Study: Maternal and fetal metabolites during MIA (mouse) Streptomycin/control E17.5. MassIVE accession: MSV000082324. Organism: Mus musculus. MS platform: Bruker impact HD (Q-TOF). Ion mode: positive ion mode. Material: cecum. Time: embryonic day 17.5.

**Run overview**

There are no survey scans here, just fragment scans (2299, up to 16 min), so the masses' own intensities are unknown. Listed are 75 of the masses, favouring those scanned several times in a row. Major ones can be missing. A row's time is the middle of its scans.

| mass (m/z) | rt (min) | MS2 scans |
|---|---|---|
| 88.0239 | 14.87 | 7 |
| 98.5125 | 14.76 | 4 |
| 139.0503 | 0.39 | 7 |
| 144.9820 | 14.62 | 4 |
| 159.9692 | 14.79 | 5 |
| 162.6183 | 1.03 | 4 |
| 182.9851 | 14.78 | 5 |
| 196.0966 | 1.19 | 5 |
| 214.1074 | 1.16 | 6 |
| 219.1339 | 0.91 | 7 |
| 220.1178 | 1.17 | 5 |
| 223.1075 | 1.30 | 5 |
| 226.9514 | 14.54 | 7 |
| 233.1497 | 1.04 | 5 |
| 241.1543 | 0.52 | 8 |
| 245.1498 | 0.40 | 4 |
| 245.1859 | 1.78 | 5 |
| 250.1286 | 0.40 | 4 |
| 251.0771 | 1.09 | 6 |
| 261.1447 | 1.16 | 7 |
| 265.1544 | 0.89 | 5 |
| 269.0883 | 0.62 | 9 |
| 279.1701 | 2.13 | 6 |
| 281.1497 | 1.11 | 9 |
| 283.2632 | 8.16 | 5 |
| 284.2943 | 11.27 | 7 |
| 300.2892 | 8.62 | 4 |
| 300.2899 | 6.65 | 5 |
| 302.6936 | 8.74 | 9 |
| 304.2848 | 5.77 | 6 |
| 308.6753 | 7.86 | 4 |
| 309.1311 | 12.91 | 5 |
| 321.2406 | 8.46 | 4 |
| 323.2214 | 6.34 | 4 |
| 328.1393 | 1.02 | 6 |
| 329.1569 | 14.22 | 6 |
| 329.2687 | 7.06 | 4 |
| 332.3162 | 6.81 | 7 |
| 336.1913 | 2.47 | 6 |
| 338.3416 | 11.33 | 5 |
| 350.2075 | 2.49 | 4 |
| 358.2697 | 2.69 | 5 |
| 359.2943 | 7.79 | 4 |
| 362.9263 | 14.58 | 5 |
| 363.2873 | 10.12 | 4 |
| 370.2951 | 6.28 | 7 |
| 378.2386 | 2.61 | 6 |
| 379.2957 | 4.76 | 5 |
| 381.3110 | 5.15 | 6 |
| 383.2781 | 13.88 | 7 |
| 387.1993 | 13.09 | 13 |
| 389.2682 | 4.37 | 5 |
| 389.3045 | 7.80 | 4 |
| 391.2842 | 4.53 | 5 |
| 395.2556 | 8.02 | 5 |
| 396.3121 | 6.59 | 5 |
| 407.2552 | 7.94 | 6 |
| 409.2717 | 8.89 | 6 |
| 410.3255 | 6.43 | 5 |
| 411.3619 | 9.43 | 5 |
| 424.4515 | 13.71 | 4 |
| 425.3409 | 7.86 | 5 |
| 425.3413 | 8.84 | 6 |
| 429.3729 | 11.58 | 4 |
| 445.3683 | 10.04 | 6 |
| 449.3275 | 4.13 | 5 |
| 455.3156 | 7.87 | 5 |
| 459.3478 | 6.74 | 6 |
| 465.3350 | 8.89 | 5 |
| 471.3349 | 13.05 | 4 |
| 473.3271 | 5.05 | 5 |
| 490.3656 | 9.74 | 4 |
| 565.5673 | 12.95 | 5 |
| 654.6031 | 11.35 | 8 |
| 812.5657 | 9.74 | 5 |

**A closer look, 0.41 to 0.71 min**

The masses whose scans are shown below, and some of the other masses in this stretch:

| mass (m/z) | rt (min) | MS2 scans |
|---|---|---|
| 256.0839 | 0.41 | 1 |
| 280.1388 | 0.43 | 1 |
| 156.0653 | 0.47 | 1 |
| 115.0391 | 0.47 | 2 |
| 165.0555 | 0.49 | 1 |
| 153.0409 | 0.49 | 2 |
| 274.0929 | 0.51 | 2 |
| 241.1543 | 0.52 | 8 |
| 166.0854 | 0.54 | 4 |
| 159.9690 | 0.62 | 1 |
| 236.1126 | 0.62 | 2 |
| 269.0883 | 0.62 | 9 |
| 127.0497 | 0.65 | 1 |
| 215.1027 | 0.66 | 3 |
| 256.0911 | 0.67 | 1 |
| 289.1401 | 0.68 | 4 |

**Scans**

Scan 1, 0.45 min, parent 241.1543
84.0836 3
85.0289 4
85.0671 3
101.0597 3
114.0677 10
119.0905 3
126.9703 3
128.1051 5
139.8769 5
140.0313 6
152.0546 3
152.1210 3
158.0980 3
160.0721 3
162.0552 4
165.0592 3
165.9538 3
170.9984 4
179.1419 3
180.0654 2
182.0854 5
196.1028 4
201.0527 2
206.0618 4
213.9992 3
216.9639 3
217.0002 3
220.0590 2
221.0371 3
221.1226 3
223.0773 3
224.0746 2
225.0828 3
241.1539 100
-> Ion formula probably C12H21N2O3+. This spectrum alone may not be enough to confirm it.

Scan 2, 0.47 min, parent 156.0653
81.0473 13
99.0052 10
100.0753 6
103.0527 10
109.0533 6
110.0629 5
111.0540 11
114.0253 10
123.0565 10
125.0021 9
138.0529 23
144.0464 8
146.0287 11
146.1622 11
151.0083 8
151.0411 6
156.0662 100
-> Ion formula probably C7H10NO3+.

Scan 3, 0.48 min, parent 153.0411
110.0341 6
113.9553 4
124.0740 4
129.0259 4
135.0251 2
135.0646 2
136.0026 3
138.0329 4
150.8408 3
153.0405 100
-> Ion C5H5N4O2+, likely [M+H]+ of C5H4N4O2; structure open.

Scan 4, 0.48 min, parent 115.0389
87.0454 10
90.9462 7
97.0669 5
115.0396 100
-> Ion formula C5H7O3+; adduct and structure open. This scan alone may not settle the call.

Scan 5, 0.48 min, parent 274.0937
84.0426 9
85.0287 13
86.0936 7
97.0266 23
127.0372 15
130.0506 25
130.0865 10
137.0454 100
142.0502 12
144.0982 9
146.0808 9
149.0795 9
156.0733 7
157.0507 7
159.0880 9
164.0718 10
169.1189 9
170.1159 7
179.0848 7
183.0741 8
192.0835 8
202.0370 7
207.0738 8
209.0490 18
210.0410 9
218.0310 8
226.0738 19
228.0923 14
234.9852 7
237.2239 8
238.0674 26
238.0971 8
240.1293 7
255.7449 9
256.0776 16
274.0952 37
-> Precursor loses C5H8O4 to 142.0502. Small ions: 146.0808 C6H12NO3+, 142.0502 C6H8NO3+, 85.0287 C4H5O2+.

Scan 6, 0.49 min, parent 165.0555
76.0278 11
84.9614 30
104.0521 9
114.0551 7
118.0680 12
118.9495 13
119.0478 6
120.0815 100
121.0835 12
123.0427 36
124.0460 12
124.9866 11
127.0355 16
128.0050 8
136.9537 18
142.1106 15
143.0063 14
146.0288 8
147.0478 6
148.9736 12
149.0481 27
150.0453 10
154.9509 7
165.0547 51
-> Not annotated.

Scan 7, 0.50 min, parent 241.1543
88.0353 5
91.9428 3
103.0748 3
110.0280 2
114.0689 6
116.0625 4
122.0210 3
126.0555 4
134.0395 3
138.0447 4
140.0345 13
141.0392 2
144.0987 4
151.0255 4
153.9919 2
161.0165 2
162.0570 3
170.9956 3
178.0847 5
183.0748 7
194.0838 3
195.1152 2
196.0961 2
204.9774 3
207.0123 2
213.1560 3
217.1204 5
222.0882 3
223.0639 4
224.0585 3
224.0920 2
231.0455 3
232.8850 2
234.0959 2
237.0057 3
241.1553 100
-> Precursor loses C2H7N to 196.0961. Small ions: 140.0345 C6H6NO3+.

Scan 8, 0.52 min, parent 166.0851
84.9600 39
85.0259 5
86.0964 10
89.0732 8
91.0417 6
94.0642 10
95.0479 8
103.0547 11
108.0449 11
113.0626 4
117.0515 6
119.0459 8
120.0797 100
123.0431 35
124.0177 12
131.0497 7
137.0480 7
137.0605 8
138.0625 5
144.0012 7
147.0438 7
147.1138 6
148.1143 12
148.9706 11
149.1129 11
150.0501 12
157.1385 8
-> Precursor loses CH2O2 to 120.0797. Small ions: 103.0547 C8H7+, 86.0964 C5H12N+.

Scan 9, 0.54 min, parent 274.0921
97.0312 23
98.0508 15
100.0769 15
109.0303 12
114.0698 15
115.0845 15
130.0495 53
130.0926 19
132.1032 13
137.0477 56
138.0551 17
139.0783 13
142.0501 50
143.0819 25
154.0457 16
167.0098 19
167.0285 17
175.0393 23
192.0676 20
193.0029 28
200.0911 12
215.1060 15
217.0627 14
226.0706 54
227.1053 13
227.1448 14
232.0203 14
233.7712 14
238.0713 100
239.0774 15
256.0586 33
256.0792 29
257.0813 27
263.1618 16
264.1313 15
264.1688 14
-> Precursor loses 2 H2O to 238.0713, C2H2O3 to 200.0911, C5H8O4 to 142.0501. Small ions: 142.0501 C6H8NO3+, 132.1032 C6H14NO2+, 130.0495 C5H8NO3+, 100.0769 C5H10NO+.

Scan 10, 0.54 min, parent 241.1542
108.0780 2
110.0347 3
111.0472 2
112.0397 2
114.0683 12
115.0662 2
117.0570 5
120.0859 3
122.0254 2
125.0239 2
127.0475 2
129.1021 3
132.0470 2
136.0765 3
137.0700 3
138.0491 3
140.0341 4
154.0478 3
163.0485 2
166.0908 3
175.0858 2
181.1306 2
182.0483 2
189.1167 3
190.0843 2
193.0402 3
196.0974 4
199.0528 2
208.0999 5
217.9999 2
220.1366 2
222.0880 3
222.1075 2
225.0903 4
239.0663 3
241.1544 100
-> Precursor loses C2H7N to 196.0974. Small ions: 140.0341 C6H6NO3+, 136.0765 C8H10NO+, 112.0397 C5H6NO2+. Often a marker: 136.0765 (tyrosine immonium); isomers are possible.

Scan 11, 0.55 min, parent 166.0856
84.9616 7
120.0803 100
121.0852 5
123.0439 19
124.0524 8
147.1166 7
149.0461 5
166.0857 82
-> [M+H]+ of C9H11NO2: Phenylalanine, NC(Cc1ccccc1)C(=O)O. (p = 0.94). Likely class: Carboxylic acids and derivatives.
Peaks:
  166.0857: C9H12NO2+ precursor
  123.0439: C7H7O2+ (C2H5N lost)
  120.0803: C8H10N+ phenylalanine immonium
Ranked candidates for C9H11NO2 [M+H]+:
  Phenylalanine, NC(Cc1ccccc1)C(=O)O, p=0.94
  not listed, p=0.06

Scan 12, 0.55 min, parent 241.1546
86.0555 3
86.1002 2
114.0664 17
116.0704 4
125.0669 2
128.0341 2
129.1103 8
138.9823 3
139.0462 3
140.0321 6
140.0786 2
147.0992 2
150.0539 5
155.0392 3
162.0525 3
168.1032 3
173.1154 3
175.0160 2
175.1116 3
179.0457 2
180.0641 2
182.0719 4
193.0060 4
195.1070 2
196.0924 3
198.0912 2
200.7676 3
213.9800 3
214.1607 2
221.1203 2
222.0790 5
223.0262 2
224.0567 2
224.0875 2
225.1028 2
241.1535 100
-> Ion formula probably C12H21N2O3+.

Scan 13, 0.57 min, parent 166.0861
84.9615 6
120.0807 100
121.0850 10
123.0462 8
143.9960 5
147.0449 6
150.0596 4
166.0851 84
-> Ion C9H12NO2+, likely [M+H]+ of C9H11NO2; structure open. (p = 0.94).
Peaks:
  166.0851: C9H12NO2+ precursor
  120.0807: C8H10N+ (CH2O2 lost)

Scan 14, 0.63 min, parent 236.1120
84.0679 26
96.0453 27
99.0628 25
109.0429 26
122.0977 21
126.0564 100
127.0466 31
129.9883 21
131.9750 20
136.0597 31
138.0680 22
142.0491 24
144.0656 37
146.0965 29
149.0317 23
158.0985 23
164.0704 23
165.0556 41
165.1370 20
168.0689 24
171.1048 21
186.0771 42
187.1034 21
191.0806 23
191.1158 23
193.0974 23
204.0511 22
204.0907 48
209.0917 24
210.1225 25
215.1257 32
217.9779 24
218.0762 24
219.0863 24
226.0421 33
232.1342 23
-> Precursor loses NH3 to 219.0863. Small ions: 146.0965 C10H12N+, 144.0656 C6H10NO3+, 122.0977 C8H12N+, 96.0453 C5H6NO+.

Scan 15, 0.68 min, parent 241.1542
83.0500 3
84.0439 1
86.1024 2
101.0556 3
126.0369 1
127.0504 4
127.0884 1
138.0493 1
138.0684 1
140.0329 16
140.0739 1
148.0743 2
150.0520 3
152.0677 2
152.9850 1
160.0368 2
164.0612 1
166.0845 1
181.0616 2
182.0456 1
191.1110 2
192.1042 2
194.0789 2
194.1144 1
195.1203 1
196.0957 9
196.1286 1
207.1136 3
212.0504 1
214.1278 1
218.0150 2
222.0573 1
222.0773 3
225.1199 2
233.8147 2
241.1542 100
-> Precursor loses C2H7N to 196.0957. Small ions: 83.0500 C5H7O+.

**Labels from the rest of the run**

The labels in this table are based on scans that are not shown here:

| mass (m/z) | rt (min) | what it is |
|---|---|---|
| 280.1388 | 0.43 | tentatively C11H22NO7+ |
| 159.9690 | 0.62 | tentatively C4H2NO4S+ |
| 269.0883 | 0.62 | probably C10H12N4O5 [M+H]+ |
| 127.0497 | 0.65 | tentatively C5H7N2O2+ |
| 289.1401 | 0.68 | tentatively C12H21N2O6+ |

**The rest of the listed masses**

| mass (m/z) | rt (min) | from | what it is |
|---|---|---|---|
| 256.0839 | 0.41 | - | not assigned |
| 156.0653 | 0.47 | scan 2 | tentatively C7H10NO3+ |
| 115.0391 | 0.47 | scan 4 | probably C5H7O3+ |
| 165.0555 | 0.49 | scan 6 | not assigned |
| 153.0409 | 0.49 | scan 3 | probably C5H4N4O2 [M+H]+ |
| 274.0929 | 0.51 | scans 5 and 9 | not assigned |
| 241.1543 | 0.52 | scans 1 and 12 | tentatively C12H21N2O3+ |
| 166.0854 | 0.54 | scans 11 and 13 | Phenylalanine, C9H11NO2 [M+H]+ |
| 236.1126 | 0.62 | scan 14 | not assigned |
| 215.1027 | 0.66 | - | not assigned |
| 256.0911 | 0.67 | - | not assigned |